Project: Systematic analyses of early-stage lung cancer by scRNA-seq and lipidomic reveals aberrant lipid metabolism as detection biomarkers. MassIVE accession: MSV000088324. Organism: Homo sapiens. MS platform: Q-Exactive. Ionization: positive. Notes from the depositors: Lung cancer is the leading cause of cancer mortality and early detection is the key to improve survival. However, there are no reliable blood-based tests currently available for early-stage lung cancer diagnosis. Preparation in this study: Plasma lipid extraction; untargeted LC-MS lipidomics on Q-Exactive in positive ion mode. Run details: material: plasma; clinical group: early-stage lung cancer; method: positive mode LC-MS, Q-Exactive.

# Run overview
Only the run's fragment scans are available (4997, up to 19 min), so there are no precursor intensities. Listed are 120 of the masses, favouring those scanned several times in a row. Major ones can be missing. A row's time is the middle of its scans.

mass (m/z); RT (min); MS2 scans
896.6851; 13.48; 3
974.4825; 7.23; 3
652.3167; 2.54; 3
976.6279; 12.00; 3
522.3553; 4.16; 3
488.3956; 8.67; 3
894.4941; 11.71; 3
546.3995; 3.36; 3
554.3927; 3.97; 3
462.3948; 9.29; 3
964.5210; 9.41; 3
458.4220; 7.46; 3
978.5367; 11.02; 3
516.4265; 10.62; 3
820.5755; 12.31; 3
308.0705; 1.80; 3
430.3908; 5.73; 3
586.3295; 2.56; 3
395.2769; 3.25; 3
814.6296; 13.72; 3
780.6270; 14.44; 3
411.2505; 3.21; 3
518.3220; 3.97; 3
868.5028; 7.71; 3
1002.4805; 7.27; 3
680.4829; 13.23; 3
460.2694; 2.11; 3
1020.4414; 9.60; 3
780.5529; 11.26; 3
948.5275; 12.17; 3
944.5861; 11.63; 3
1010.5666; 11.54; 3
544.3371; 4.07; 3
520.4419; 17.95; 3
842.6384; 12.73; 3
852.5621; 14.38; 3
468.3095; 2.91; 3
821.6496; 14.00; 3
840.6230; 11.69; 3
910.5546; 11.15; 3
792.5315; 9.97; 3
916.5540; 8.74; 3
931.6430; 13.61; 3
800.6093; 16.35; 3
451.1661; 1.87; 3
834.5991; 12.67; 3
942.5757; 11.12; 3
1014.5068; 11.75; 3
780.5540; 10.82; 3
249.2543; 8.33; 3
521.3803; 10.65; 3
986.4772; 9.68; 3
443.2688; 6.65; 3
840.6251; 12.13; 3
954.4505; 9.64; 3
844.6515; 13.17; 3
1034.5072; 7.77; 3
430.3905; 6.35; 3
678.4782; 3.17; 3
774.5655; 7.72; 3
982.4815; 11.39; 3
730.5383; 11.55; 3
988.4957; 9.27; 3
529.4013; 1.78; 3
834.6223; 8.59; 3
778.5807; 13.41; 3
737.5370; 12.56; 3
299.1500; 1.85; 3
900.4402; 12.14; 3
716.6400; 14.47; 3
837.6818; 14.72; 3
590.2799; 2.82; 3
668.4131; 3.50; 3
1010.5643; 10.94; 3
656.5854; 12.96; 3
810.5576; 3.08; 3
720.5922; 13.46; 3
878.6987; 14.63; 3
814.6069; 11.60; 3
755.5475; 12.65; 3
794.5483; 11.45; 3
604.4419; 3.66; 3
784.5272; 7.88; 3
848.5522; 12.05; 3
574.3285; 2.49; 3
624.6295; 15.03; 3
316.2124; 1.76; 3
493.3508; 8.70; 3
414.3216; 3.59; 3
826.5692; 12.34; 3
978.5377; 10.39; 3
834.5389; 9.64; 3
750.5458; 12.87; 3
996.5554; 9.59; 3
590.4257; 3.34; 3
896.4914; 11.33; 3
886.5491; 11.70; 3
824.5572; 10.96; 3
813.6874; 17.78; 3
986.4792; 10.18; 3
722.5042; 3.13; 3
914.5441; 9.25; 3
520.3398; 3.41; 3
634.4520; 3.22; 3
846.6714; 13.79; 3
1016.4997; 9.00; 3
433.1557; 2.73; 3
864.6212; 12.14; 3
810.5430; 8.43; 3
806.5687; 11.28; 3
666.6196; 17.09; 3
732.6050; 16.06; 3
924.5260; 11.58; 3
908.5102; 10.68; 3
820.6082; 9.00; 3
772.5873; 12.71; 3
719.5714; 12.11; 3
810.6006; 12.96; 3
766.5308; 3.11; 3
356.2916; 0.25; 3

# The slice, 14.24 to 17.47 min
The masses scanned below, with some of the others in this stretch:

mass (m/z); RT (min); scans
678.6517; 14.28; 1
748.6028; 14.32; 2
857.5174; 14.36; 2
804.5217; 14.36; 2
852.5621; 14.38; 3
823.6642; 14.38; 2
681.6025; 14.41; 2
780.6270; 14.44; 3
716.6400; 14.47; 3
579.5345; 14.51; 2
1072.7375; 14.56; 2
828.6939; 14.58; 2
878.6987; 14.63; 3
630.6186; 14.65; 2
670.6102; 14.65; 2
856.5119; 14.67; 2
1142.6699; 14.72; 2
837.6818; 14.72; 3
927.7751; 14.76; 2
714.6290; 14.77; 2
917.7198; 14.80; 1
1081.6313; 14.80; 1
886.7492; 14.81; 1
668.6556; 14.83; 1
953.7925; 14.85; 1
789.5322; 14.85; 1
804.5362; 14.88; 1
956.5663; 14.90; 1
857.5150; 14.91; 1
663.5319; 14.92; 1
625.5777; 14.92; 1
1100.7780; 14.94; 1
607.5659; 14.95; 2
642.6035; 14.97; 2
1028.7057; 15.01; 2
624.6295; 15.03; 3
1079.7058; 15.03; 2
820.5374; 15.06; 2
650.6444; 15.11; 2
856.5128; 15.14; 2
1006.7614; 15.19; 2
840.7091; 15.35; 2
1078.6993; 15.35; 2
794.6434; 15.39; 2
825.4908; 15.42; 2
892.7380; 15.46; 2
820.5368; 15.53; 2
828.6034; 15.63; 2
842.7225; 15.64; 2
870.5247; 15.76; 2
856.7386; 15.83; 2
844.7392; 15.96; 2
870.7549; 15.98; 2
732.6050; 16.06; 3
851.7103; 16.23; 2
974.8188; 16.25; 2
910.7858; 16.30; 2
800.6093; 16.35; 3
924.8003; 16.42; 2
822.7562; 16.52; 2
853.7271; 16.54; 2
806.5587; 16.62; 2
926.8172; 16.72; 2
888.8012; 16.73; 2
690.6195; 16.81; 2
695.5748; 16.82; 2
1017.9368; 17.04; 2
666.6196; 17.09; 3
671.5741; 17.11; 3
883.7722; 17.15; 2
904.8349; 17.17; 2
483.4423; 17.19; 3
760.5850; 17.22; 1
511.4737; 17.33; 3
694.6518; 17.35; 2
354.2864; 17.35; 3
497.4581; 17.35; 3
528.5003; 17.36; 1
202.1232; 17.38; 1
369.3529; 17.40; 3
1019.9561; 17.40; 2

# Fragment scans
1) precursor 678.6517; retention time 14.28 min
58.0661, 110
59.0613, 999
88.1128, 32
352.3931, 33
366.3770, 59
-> Fragments with one fitting formula: 59.0613 C2H7N2+, 58.0661 C3H8N+. No confident formula. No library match.

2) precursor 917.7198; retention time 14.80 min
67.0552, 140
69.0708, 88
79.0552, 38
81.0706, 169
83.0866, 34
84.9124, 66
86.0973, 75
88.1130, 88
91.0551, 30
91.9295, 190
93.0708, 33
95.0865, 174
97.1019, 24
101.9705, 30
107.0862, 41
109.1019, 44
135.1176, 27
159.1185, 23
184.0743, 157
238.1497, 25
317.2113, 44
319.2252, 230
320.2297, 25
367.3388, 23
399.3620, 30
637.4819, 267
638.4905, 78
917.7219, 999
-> Fragments with one fitting formula: 159.1185 C12H15+, 135.1176 C10H15+, 109.1019 C8H13+, 107.0862 C8H11+, 97.1019 C7H13+, 95.0865 C7H11+, 93.0708 C7H9+, 91.0551 C7H7+, 88.1130 C5H14N+, 86.0973 C5H12N+, 83.0866 C6H11+, 81.0706 C6H9+, 79.0552 C6H7+, 69.0708 C5H9+, 67.0552 C5H7+. No confident formula. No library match.

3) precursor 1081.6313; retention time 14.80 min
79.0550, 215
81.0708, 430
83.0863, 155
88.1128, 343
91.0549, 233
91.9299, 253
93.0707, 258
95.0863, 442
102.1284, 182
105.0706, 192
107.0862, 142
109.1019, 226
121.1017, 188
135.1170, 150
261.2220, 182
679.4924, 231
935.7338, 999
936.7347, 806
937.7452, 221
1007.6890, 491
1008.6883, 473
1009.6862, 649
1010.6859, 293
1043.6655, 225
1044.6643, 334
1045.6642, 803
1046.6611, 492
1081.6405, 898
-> Mass differences fit HCl to 1045.6642. Fragments with one fitting formula: 135.1170 C10H15+, 121.1017 C9H13+, 109.1019 C8H13+, 107.0862 C8H11+, 105.0706 C8H9+, 102.1284 C6H16N+, 95.0863 C7H11+, 93.0707 C7H9+, 91.0549 C7H7+, 88.1128 C5H14N+, 83.0863 C6H11+, 81.0708 C6H9+, 79.0550 C6H7+. Often a marker: 91.0549 (benzyl or tropylium); isomers are possible. No confident formula. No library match.

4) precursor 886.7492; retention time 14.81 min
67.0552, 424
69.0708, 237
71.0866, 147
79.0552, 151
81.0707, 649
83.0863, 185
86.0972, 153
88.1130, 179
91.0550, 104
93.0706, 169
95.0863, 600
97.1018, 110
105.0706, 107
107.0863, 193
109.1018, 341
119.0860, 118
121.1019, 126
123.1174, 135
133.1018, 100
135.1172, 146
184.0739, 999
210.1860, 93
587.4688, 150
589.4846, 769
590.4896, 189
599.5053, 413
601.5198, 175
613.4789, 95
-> Fragments with one fitting formula: 135.1172 C10H15+, 133.1018 C10H13+, 123.1174 C9H15+, 121.1019 C9H13+, 119.0860 C9H11+, 109.1018 C8H13+, 107.0863 C8H11+, 105.0706 C8H9+, 97.1018 C7H13+, 95.0863 C7H11+, 93.0706 C7H9+, 91.0550 C7H7+, 88.1130 C5H14N+, 86.0972 C5H12N+, 83.0863 C6H11+, 81.0707 C6H9+, 79.0552 C6H7+, 71.0866 C5H11+, 69.0708 C5H9+, 67.0552 C5H7+. No confident formula. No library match.

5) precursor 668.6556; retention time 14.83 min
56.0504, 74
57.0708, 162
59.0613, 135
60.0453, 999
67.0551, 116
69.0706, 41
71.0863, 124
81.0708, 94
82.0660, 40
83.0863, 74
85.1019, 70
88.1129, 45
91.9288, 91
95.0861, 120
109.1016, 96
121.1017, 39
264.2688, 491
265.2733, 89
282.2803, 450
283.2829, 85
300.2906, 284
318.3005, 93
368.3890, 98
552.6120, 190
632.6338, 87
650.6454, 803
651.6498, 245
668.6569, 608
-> Probably Cer 42:0;O3, C42H85NO4, as [M+H]+. Confidence 0.72.
Peak assignments:
  m/z 668.6569 precursor
  m/z 650.6454 C42H84NO3+ (H2O lost)
  m/z 632.6338 C42H82NO2+ (2 H2O lost)
  m/z 552.6120 C37H78NO+
  m/z 368.3890 C24H50NO+
  m/z 318.3005 C18H40NO3+
  m/z 300.2906 C18H38NO2+
  m/z 282.2803 C18H36NO+
  m/z 264.2688 C18H34N+
  m/z 109.1016 C8H13+
  m/z 95.0861 C7H11+
  m/z 88.1129 C5H14N+
  m/z 85.1019 C6H13+
  m/z 83.0863 C6H11+
  m/z 81.0708 C6H9+
  m/z 71.0863 C5H11+
  m/z 69.0706 C5H9+
  m/z 67.0551 C5H7+
  m/z 60.0453 C2H6NO+
  m/z 57.0708 C4H9+
  m/z 56.0504 C3H6N+

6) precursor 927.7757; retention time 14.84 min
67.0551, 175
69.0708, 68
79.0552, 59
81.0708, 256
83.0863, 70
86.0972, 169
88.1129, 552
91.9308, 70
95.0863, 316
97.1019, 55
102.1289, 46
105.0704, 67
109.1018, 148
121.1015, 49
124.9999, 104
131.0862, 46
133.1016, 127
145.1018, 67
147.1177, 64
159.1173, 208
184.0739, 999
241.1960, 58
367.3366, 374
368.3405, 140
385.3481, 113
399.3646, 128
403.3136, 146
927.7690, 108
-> Fragments with one fitting formula: 159.1173 C12H15+, 147.1177 C11H15+, 145.1018 C11H13+, 133.1016 C10H13+, 109.1018 C8H13+, 105.0704 C8H9+, 97.1019 C7H13+, 95.0863 C7H11+, 88.1129 C5H14N+, 86.0972 C5H12N+, 83.0863 C6H11+, 81.0708 C6H9+, 79.0552 C6H7+, 69.0708 C5H9+, 67.0551 C5H7+. No confident formula. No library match.

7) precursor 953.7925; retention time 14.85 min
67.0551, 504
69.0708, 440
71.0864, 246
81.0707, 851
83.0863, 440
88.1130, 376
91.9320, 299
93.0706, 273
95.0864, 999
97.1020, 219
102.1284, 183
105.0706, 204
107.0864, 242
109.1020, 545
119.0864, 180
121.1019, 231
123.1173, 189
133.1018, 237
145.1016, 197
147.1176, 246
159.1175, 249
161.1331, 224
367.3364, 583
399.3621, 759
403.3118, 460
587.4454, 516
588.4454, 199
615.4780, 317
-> Best ion formula, uncertain: C59H105N2O7+. This ion alone may not settle the call. Confidence 0.87.
Peak assignments:
  m/z 615.4780 C37H63N2O5+
  m/z 588.4454 C36H60O6+•
  m/z 587.4454 C35H59N2O5+
  m/z 403.3118 C28H39N2+
  m/z 161.1331 C12H17+
  m/z 159.1175 C12H15+
  m/z 147.1176 C11H15+
  m/z 145.1016 C11H13+
  m/z 133.1018 C10H13+
  m/z 123.1173 C9H15+
  m/z 121.1019 C9H13+
  m/z 119.0864 C9H11+
  m/z 109.1020 C8H13+
  m/z 107.0864 C8H11+
  m/z 105.0706 C8H9+
  m/z 102.1284 C6H16N+
  m/z 97.1020 C7H13+
  m/z 95.0864 C7H11+
  m/z 93.0706 C7H9+
  m/z 88.1130 C5H14N+
  m/z 83.0863 C6H11+
  m/z 81.0707 C6H9+
  m/z 71.0864 C5H11+
  m/z 69.0708 C5H9+
  m/z 67.0551 C5H7+

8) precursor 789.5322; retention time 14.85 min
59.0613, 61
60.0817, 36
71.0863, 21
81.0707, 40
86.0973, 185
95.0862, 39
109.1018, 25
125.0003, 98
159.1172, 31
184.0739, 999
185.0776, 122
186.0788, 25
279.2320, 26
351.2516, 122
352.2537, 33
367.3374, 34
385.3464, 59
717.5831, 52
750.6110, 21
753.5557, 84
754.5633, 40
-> Fragments with one fitting formula: 86.0973 C5H12N+, 59.0613 C2H7N2+. No confident formula. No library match.

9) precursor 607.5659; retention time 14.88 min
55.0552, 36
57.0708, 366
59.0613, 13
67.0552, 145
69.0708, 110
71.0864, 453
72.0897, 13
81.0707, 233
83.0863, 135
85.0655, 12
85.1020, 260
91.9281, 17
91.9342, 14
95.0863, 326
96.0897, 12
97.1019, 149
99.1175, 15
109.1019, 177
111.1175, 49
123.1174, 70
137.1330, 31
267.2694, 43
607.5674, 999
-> Likely formula C39H76O5 ([M+H-H2O]+, ion C39H75O4+). Confidence 0.88. Likely class: Glycerolipids.
Peak assignments:
  m/z 607.5674 precursor
  m/z 267.2694 C18H35O+
  m/z 137.1330 C10H17+
  m/z 123.1174 C9H15+
  m/z 111.1175 C8H15+
  m/z 109.1019 C8H13+
  m/z 97.1019 C7H13+
  m/z 95.0863 C7H11+
  m/z 85.1020 C6H13+
  m/z 83.0863 C6H11+
  m/z 81.0707 C6H9+
  m/z 71.0864 C5H11+
  m/z 69.0708 C5H9+
  m/z 67.0552 C5H7+
  m/z 57.0708 C4H9+
  m/z 55.0552 C4H7+

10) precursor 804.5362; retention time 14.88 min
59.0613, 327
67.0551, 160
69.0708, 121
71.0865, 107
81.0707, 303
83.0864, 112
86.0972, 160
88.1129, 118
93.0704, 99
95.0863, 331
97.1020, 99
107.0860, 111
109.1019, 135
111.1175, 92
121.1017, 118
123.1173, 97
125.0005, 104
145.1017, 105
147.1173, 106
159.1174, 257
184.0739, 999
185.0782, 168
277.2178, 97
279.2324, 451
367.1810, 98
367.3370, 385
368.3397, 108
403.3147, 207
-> Best ion formula, uncertain: C42H79NO11P+. A better scan would help confirm this. Confidence 0.64.
Structure candidates for C42H78NO11P [M+H]+, most likely first:
  CCCCC=CCCCCCCCC(=O)OC(COC(=O)CCCCCCC1C(O)CC(O)C1C=CC(O)CCCCC)COP(=O)([O-])OCC[N+](C)(C)C (0.08)
  CCCCC=CCCCCCCCC(=O)OCC(COP(=O)([O-])OCC[N+](C)(C)C)OC(=O)CCCCCCC1C(O)CC(O)C1C=CC(O)CCCCC (0.06)
  other (0.86)
Peak assignments:
  m/z 367.3370 C27H43+
  m/z 279.2324 C18H31O2+
  m/z 277.2178 C18H29O2+
  m/z 159.1174 C12H15+
  m/z 147.1173 C11H15+
  m/z 145.1017 C11H13+
  m/z 125.0005 C2H6O4P+
  m/z 123.1173 C9H15+
  m/z 121.1017 C9H13+
  m/z 111.1175 C8H15+
  m/z 109.1019 C8H13+
  m/z 107.0860 C8H11+
  m/z 97.1020 C7H13+
  m/z 95.0863 C7H11+
  m/z 93.0704 C7H9+
  m/z 88.1129 C5H14N+
  m/z 86.0972 C5H12N+
  m/z 83.0864 C6H11+
  m/z 81.0707 C6H9+
  m/z 71.0865 C5H11+
  m/z 69.0708 C5H9+
  m/z 67.0551 C5H7+

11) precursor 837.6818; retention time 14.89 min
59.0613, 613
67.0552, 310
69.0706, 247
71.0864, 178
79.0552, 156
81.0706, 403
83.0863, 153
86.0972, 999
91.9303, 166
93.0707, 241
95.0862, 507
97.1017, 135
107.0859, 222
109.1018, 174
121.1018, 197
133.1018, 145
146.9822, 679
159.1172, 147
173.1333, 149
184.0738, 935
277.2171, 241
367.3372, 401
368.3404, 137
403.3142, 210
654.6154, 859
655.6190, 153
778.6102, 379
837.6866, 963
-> Best ion formula, uncertain: C47H95N2NaO6P+. Confidence 0.88. Likely class: Sphingolipids.
Peak assignments:
  m/z 837.6866 precursor
  m/z 778.6102 C44H86NNaO6P+ (C3H9N lost)
  m/z 173.1333 C13H17+
  m/z 159.1172 C12H15+
  m/z 146.9822 C2H5NaO4P+
  m/z 133.1018 C10H13+
  m/z 121.1018 C9H13+
  m/z 109.1018 C8H13+
  m/z 107.0859 C8H11+
  m/z 97.1017 C7H13+
  m/z 95.0862 C7H11+
  m/z 93.0707 C7H9+
  m/z 86.0972 C5H12N+
  m/z 83.0863 C6H11+
  m/z 81.0706 C6H9+
  m/z 79.0552 C6H7+
  m/z 71.0864 C5H11+
  m/z 69.0706 C5H9+
  m/z 67.0552 C5H7+
  m/z 59.0613 C2H7N2+

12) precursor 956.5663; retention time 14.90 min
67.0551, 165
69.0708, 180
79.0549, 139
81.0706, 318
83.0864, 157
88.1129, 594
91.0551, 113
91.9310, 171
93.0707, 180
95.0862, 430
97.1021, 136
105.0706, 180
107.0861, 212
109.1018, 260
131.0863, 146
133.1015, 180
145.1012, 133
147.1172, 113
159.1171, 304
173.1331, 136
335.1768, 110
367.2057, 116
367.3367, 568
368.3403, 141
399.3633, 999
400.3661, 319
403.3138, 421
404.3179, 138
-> Fragments with one fitting formula: 173.1331 C13H17+, 147.1172 C11H15+, 133.1015 C10H13+, 131.0863 C10H11+, 109.1018 C8H13+, 107.0861 C8H11+, 105.0706 C8H9+, 97.1021 C7H13+, 95.0862 C7H11+, 93.0707 C7H9+, 91.0551 C7H7+, 88.1129 C5H14N+, 83.0864 C6H11+, 81.0706 C6H9+, 79.0549 C6H7+, 69.0708 C5H9+, 67.0551 C5H7+. No confident formula. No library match.

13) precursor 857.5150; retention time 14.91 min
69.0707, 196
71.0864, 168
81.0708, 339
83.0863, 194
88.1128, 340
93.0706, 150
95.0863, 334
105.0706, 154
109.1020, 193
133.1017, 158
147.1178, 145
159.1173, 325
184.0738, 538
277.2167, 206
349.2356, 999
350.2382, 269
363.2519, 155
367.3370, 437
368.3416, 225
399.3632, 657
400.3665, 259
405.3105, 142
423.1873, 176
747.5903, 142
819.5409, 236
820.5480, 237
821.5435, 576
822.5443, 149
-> Mass differences fit HCl to 821.5435. Fragments with one fitting formula: 159.1173 C12H15+, 147.1178 C11H15+, 133.1017 C10H13+, 109.1020 C8H13+, 105.0706 C8H9+, 95.0863 C7H11+, 93.0706 C7H9+, 88.1128 C5H14N+, 83.0863 C6H11+, 81.0708 C6H9+, 71.0864 C5H11+, 69.0707 C5H9+. No confident formula. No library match.

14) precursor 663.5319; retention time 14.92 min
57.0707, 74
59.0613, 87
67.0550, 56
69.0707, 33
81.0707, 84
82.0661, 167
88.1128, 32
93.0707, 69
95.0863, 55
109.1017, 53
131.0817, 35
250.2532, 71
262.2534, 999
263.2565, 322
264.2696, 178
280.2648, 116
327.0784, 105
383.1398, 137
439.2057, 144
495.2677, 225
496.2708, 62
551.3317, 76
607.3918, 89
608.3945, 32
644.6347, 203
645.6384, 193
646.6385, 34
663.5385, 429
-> Ion formula C39H76KO5+; adduct and structure open. This ion alone may not settle the call. Some main peaks are unassigned, so the spectrum may be mixed.

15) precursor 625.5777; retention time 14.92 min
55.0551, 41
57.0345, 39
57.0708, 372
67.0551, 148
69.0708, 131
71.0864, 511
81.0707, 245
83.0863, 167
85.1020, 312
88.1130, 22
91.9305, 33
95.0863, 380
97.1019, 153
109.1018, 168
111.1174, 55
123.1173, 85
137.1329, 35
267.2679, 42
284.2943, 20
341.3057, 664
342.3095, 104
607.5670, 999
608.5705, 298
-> Comes out with scan 9, and together they fit one molecule, C39H76O5, as [M+H-H2O]+ there and [M+H]+ here. Level 3: C39H76O5 | [M+H]+ | DG 18:0_18:0 or isomer. The spectrum gives chain length, not branching or attachment site.
Peak assignments:
  m/z 607.5670 C39H75O4+ (H2O lost)
  m/z 341.3057 C21H41O3+
  m/z 137.1329 C10H17+
  m/z 123.1173 C9H15+
  m/z 111.1174 C8H15+
  m/z 109.1018 C8H13+
  m/z 97.1019 C7H13+
  m/z 95.0863 C7H11+
  m/z 85.1020 C6H13+
  m/z 83.0863 C6H11+
  m/z 81.0707 C6H9+
  m/z 71.0864 C5H11+
  m/z 69.0708 C5H9+
  m/z 67.0551 C5H7+
  m/z 57.0708 C4H9+
  m/z 55.0551 C4H7+

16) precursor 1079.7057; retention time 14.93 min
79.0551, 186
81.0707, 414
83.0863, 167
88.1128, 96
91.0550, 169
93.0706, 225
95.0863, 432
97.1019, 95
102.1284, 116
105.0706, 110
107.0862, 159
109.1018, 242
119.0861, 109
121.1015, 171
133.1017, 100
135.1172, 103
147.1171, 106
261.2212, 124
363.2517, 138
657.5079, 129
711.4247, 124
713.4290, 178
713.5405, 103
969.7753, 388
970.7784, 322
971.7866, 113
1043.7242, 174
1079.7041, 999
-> Fragments with one fitting formula: 147.1171 C11H15+, 135.1172 C10H15+, 133.1017 C10H13+, 121.1015 C9H13+, 119.0861 C9H11+, 109.1018 C8H13+, 107.0862 C8H11+, 105.0706 C8H9+, 102.1284 C6H16N+, 97.1019 C7H13+, 95.0863 C7H11+, 93.0706 C7H9+, 91.0550 C7H7+, 88.1128 C5H14N+, 83.0863 C6H11+, 81.0707 C6H9+, 79.0551 C6H7+. Often a marker: 91.0550 (benzyl or tropylium); isomers are possible. No confident formula. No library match.

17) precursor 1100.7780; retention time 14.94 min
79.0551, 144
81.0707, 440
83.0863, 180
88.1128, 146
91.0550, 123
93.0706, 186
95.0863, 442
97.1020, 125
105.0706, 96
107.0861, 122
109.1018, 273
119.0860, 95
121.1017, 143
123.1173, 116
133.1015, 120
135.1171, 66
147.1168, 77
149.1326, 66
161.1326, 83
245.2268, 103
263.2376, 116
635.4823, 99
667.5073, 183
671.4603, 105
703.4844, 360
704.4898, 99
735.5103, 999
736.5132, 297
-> Fragments with one fitting formula: 135.1171 C10H15+, 133.1015 C10H13+, 123.1173 C9H15+, 121.1017 C9H13+, 119.0860 C9H11+, 109.1018 C8H13+, 107.0861 C8H11+, 105.0706 C8H9+, 97.1020 C7H13+, 95.0863 C7H11+, 93.0706 C7H9+, 91.0550 C7H7+, 88.1128 C5H14N+, 83.0863 C6H11+, 81.0707 C6H9+, 79.0551 C6H7+. No confident formula. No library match.

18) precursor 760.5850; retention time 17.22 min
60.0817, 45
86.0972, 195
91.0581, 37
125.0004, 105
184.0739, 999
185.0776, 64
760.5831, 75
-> phosphatidylcholine; PC 34:1; C42H82NO8P; [M+H]+.
Peak assignments:
  m/z 760.5831 precursor
  m/z 125.0004 C2H6O4P+
  m/z 86.0972 C5H12N+
  m/z 60.0817 C3H10N+

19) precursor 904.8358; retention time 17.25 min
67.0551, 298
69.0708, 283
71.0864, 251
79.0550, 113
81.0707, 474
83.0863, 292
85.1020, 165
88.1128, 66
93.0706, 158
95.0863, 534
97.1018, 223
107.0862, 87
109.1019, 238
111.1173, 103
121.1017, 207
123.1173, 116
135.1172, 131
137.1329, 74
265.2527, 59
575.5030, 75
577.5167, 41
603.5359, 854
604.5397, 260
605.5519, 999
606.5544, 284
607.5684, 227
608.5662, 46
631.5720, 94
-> triacylglycerol; TG 54:2; C57H106O6; [M+NH4]+.
Peak assignments:
  m/z 631.5720 C41H75O4+
  m/z 608.5662 C38H74NO4+
  m/z 607.5684 C39H75O4+
  m/z 605.5519 C39H73O4+
  m/z 603.5359 C39H71O4+
  m/z 575.5030 C37H67O4+
  m/z 265.2527 C18H33O+
  m/z 137.1329 C10H17+
  m/z 135.1172 C10H15+
  m/z 123.1173 C9H15+
  m/z 121.1017 C9H13+
  m/z 111.1173 C8H15+
  m/z 109.1019 C8H13+
  m/z 107.0862 C8H11+
  m/z 97.1018 C7H13+
  m/z 95.0863 C7H11+
  m/z 93.0706 C7H9+
  m/z 88.1128 C5H14N+
  m/z 85.1020 C6H13+
  m/z 83.0863 C6H11+
  m/z 81.0707 C6H9+
  m/z 79.0550 C6H7+
  m/z 71.0864 C5H11+
  m/z 69.0708 C5H9+
  m/z 67.0551 C5H7+

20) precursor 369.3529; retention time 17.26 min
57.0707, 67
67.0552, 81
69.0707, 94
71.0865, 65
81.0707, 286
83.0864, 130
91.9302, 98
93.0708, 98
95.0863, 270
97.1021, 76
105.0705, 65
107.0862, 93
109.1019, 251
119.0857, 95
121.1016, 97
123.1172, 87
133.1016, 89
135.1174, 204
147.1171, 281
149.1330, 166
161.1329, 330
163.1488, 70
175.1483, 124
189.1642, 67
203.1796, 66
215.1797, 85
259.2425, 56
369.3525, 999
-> Ion formula C27H45+; adduct and structure open. May be an in-source fragment. Confidence 1.00.
Peak assignments:
  m/z 369.3525 precursor
  m/z 259.2425 C19H31+
  m/z 215.1797 C16H23+
  m/z 203.1796 C15H23+
  m/z 189.1642 C14H21+
  m/z 175.1483 C13H19+
  m/z 163.1488 C12H19+
  m/z 161.1329 C12H17+
  m/z 149.1330 C11H17+
  m/z 147.1171 C11H15+
  m/z 135.1174 C10H15+
  m/z 133.1016 C10H13+
  m/z 123.1172 C9H15+
  m/z 121.1016 C9H13+
  m/z 119.0857 C9H11+
  m/z 109.1019 C8H13+
  m/z 107.0862 C8H11+
  m/z 105.0705 C8H9+
  m/z 97.1021 C7H13+
  m/z 95.0863 C7H11+
  m/z 93.0708 C7H9+
  m/z 83.0864 C6H11+
  m/z 81.0707 C6H9+
  m/z 71.0865 C5H11+
  m/z 69.0707 C5H9+
  m/z 67.0552 C5H7+
  m/z 57.0707 C4H9+

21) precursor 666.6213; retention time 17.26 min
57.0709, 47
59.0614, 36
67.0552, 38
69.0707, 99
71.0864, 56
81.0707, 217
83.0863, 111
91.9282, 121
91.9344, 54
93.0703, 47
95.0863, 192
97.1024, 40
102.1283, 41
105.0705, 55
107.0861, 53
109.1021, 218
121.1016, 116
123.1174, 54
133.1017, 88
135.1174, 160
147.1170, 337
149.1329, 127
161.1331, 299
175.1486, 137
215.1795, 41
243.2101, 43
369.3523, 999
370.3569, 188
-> CE 18:2, C45H76O2, [M+NH4]+; cholesteryl ester by its class-specific fragments.
Peak assignments:
  m/z 369.3523 C27H45+
  m/z 215.1795 C16H23+
  m/z 175.1486 C13H19+
  m/z 161.1331 C12H17+
  m/z 149.1329 C11H17+
  m/z 147.1170 C11H15+
  m/z 135.1174 C10H15+
  m/z 133.1017 C10H13+
  m/z 123.1174 C9H15+
  m/z 121.1016 C9H13+
  m/z 109.1021 C8H13+
  m/z 107.0861 C8H11+
  m/z 105.0705 C8H9+
  m/z 102.1283 C6H16N+
  m/z 95.0863 C7H11+
  m/z 93.0703 C7H9+
  m/z 83.0863 C6H11+
  m/z 81.0707 C6H9+
  m/z 71.0864 C5H11+
  m/z 69.0707 C5H9+
  m/z 57.0709 C4H9+

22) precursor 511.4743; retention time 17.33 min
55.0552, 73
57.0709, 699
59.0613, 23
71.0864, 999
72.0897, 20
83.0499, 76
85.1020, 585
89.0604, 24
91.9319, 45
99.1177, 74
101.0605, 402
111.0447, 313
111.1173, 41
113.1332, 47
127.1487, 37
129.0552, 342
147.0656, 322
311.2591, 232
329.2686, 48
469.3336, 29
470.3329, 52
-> Ion formula C32H63O4+; adduct and structure open. Confidence 0.99.
Peak assignments:
  m/z 329.2686 C19H37O4+
  m/z 311.2591 C19H35O3+
  m/z 147.0656 C6H11O4+
  m/z 129.0552 C6H9O3+
  m/z 113.1332 C8H17+
  m/z 111.1173 C8H15+
  m/z 111.0447 C6H7O2+
  m/z 101.0605 C5H9O2+
  m/z 99.1177 C7H15+
  m/z 85.1020 C6H13+
  m/z 83.0499 C5H7O+
  m/z 71.0864 C5H11+
  m/z 57.0709 C4H9+
  m/z 55.0552 C4H7+

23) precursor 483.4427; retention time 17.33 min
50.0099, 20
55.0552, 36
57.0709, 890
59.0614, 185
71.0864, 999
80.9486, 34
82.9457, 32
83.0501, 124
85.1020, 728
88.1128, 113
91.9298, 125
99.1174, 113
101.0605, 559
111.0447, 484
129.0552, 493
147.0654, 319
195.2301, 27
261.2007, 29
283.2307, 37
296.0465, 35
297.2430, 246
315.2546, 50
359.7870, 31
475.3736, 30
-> Likely formula C30H58O4 ([M+H]+, ion C30H59O4+). Confidence 0.98. Likely class: Fatty Acyls.
Structure candidates for C30H58O4 [M+H]+, most likely first:
  bis(10-methylundecyl) hexanedioate, CC(C)CCCCCCCCCOC(=O)CCCCC(=O)OCCCCCCCCCC(C)C (0.24)
  didodecyl hexanedioate, CCCCCCCCCCCCOC(=O)CCCCC(=O)OCCCCCCCCCCCC (0.09)
  bis(2-ethyldecyl) hexanedioate, CCCCCCCCC(CC)COC(=O)CCCCC(=O)OCC(CC)CCCCCCCC (0.05)
  bis(2-butyloctyl) hexanedioate, CCCCCCC(CCCC)COC(=O)CCCCC(=O)OCC(CCCC)CCCCCC (0.04)
  other (0.58)
Peak assignments:
  m/z 315.2546 C18H35O4+
  m/z 297.2430 C18H33O3+
  m/z 147.0654 C6H11O4+
  m/z 129.0552 C6H9O3+
  m/z 111.0447 C6H7O2+
  m/z 101.0605 C5H9O2+
  m/z 99.1174 C7H15+
  m/z 85.1020 C6H13+
  m/z 83.0501 C5H7O+
  m/z 71.0864 C5H11+
  m/z 57.0709 C4H9+

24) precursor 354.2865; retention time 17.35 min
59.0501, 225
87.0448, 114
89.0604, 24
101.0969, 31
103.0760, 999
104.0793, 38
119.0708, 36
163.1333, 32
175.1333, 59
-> Likely formula C17H36O6 ([M+NH4]+, ion C17H40NO6+). Confidence 0.95.
Structure candidates for C17H36O6 [M+NH4]+, most likely first:
  CCCCOCCOCCOCOCCOCCOCCCC (0.42)
  other (0.58)
Peak assignments:
  m/z 175.1333 C9H19O3+
  m/z 103.0760 C5H11O2+
  m/z 87.0448 C4H7O2+
  m/z 59.0501 C3H7O+

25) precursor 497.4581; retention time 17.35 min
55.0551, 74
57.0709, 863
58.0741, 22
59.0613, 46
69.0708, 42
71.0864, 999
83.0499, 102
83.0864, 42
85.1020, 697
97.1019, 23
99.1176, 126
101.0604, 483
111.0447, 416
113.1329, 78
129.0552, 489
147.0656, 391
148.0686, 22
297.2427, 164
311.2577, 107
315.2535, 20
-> Ion formula C31H61O4+; adduct and structure open. Confidence 0.99.
Peak assignments:
  m/z 297.2427 C18H33O3+
  m/z 147.0656 C6H11O4+
  m/z 129.0552 C6H9O3+
  m/z 113.1329 C8H17+
  m/z 111.0447 C6H7O2+
  m/z 101.0604 C5H9O2+
  m/z 99.1176 C7H15+
  m/z 85.1020 C6H13+
  m/z 83.0864 C6H11+
  m/z 83.0499 C5H7O+
  m/z 71.0864 C5H11+
  m/z 69.0708 C5H9+
  m/z 57.0709 C4H9+
  m/z 55.0551 C4H7+

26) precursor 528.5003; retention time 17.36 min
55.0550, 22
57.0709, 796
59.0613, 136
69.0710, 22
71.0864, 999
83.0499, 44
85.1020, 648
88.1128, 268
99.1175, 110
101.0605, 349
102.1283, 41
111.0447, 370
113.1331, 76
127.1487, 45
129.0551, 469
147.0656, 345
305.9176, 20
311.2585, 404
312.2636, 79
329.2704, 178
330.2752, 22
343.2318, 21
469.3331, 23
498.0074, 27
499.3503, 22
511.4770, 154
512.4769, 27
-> Ion formula C32H66NO4+; adduct and structure open. Confidence 0.95.
Peak assignments:
  m/z 511.4770 C32H63O4+ (NH3 lost)
  m/z 329.2704 C19H37O4+
  m/z 147.0656 C6H11O4+
  m/z 129.0551 C6H9O3+
  m/z 127.1487 C9H19+
  m/z 113.1331 C8H17+
  m/z 111.0447 C6H7O2+
  m/z 101.0605 C5H9O2+
  m/z 99.1175 C7H15+
  m/z 85.1020 C6H13+
  m/z 83.0499 C5H7O+
  m/z 71.0864 C5H11+
  m/z 57.0709 C4H9+

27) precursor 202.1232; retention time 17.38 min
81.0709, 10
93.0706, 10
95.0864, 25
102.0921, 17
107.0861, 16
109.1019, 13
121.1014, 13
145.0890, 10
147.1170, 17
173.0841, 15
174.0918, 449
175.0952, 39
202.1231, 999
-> Likely formula C13H15NO ([M+H]+, ion C13H16NO+). Confidence 0.84.
Structure candidates for C13H15NO [M+H]+, most likely first:
  6-ethoxy-2,4-dimethylquinoline, CCOc1ccc2nc(C)cc(C)c2c1 (0.45)
  other (0.55)
Peak assignments:
  m/z 202.1231 precursor
  m/z 174.0918 C11H12NO+ (C2H4 lost)
  m/z 95.0864 C7H11+

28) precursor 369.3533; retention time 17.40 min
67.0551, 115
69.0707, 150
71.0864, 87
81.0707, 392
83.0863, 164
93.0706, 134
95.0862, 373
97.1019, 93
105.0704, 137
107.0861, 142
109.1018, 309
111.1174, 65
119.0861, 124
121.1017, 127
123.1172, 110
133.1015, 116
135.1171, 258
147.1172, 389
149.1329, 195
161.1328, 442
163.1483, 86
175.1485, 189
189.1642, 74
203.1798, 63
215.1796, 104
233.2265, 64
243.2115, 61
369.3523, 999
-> Ion formula C27H45+; adduct and structure open. Confidence 1.00. Likely class: Steroids and steroid derivatives.
Peak assignments:
  m/z 369.3523 precursor
  m/z 243.2115 C18H27+
  m/z 233.2265 C17H29+
  m/z 215.1796 C16H23+
  m/z 203.1798 C15H23+
  m/z 189.1642 C14H21+
  m/z 175.1485 C13H19+
  m/z 163.1483 C12H19+
  m/z 161.1328 C12H17+
  m/z 149.1329 C11H17+
  m/z 147.1172 C11H15+
  m/z 135.1171 C10H15+
  m/z 133.1015 C10H13+
  m/z 123.1172 C9H15+
  m/z 121.1017 C9H13+
  m/z 119.0861 C9H11+
  m/z 111.1174 C8H15+
  m/z 109.1018 C8H13+
  m/z 107.0861 C8H11+
  m/z 105.0704 C8H9+
  m/z 97.1019 C7H13+
  m/z 95.0862 C7H11+
  m/z 93.0706 C7H9+
  m/z 83.0863 C6H11+
  m/z 81.0707 C6H9+
  m/z 71.0864 C5H11+
  m/z 69.0707 C5H9+
  m/z 67.0551 C5H7+

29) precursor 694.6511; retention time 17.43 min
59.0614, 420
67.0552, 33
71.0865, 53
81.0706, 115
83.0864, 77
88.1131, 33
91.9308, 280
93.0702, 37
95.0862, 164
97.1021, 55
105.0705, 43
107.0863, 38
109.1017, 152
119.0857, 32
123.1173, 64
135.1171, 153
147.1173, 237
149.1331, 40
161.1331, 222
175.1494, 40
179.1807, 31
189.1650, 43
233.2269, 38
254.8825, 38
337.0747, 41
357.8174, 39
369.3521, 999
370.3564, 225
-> [M+NH4]+ of CE 20:2, C47H80O2 (rule-based lipid annotation).
Peak assignments:
  m/z 369.3521 C27H45+
  m/z 189.1650 C14H21+
  m/z 161.1331 C12H17+
  m/z 149.1331 C11H17+
  m/z 147.1173 C11H15+
  m/z 135.1171 C10H15+
  m/z 123.1173 C9H15+
  m/z 109.1017 C8H13+
  m/z 105.0705 C8H9+
  m/z 97.1021 C7H13+
  m/z 95.0862 C7H11+
  m/z 83.0864 C6H11+
  m/z 81.0706 C6H9+
  m/z 71.0865 C5H11+

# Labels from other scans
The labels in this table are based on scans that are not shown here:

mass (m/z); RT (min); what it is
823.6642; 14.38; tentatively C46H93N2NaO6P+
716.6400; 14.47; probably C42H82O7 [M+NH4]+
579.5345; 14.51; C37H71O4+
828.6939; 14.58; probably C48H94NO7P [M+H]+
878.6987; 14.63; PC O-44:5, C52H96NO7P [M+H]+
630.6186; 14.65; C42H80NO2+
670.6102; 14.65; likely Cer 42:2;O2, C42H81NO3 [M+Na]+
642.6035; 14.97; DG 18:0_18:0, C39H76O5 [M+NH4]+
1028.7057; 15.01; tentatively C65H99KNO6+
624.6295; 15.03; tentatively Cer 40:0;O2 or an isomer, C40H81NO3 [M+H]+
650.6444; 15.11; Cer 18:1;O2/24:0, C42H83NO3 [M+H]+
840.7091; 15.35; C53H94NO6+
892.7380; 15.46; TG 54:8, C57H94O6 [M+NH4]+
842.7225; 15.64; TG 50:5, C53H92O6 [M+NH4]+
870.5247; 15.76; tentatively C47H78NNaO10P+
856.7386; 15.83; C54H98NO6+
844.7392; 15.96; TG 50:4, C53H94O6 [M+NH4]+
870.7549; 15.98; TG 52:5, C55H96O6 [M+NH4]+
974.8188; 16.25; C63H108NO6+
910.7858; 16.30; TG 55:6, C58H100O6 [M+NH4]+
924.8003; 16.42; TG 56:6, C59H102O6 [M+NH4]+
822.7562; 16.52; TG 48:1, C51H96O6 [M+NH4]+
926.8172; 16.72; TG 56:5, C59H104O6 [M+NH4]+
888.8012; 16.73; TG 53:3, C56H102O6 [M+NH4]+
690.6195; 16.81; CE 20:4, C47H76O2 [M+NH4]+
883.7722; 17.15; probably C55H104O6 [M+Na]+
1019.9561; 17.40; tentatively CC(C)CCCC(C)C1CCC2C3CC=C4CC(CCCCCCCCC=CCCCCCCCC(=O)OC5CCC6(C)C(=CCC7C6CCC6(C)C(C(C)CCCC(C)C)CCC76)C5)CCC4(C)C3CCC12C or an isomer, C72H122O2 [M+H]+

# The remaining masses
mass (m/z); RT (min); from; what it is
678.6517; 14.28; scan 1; unknown
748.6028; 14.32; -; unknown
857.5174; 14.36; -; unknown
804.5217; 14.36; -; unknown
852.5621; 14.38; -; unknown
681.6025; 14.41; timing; probably [M+H-H2O]+ of the molecule that gives 716.6400 (C42H82O7)
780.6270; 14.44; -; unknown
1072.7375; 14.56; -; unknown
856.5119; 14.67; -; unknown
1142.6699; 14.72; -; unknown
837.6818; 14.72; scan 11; tentatively C47H95N2NaO6P+
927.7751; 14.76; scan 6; unknown
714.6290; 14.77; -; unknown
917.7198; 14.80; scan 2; unknown
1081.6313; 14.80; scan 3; unknown
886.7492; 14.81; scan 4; unknown
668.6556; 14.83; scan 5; likely Cer 42:0;O3, C42H85NO4 [M+H]+
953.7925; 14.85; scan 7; tentatively C59H105N2O7+
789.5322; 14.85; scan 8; unknown
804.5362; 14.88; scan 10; tentatively C42H79NO11P+
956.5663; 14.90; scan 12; unknown
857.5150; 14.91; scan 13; unknown
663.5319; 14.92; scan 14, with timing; probably [M+K]+ of the molecule that gives 642.6035 (DG 18:0_18:0)
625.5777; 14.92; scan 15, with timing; probably [M+H]+ of the molecule that gives 642.6035 (DG 18:0_18:0)
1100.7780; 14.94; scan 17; unknown
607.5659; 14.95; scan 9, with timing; probably [M+H-H2O]+ of the molecule that gives 642.6035 (DG 18:0_18:0)
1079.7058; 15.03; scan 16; unknown
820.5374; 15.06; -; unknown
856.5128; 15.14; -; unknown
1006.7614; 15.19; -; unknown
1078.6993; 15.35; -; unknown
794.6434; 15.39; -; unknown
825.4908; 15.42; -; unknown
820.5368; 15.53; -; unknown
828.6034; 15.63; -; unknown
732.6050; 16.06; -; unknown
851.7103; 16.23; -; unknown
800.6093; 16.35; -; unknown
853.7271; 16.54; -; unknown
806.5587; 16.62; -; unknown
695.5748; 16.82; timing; probably [M+Na]+ of the molecule that gives 690.6195 (CE 20:4)
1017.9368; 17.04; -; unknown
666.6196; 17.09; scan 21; CE 18:2, C45H76O2 [M+NH4]+
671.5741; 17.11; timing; probably [M+Na]+ of the molecule that gives 666.6196 (CE 18:2)
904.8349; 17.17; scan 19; TG 54:2, C57H106O6 [M+NH4]+
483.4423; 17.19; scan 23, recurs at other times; probably C30H58O4 [M+H]+ (perhaps background, or a peak's tail)
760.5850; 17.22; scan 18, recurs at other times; PC 34:1, C42H82NO8P [M+H]+ (perhaps background, or a peak's tail)
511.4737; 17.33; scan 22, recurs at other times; C32H63O4+ (perhaps background, or a peak's tail)
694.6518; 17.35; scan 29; CE 20:2, C47H80O2 [M+NH4]+
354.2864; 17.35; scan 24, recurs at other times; probably C17H36O6 [M+NH4]+ (perhaps background, or a peak's tail)
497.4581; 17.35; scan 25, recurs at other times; C31H61O4+ (perhaps background, or a peak's tail)
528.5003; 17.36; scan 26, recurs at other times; C32H66NO4+ (perhaps background, or a peak's tail)
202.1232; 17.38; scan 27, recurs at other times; probably C13H15NO [M+H]+ (perhaps background, or a peak's tail)
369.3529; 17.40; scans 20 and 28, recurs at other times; C27H45+ (perhaps background, or a peak's tail)

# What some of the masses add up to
- At 14.47 min, 2 masses probably come from one molecule, C42H82O7: 716.6400 [M+NH4]+ and 681.6025 [M+H-H2O]+.
- At 14.97 min, 4 masses probably come from one molecule, DG 18:0_18:0 (C39H76O5): 642.6035 [M+NH4]+, 625.5777 [M+H]+, 663.5319 [M+K]+ and 607.5659 [M+H-H2O]+.
- At 16.81 min, 2 masses probably come from one molecule, CE 20:4 (C47H76O2): 690.6195 [M+NH4]+ and 695.5748 [M+Na]+.
- At 17.09 min, 2 masses probably come from one molecule, CE 18:2 (C45H76O2): 666.6196 [M+NH4]+ and 671.5741 [M+Na]+.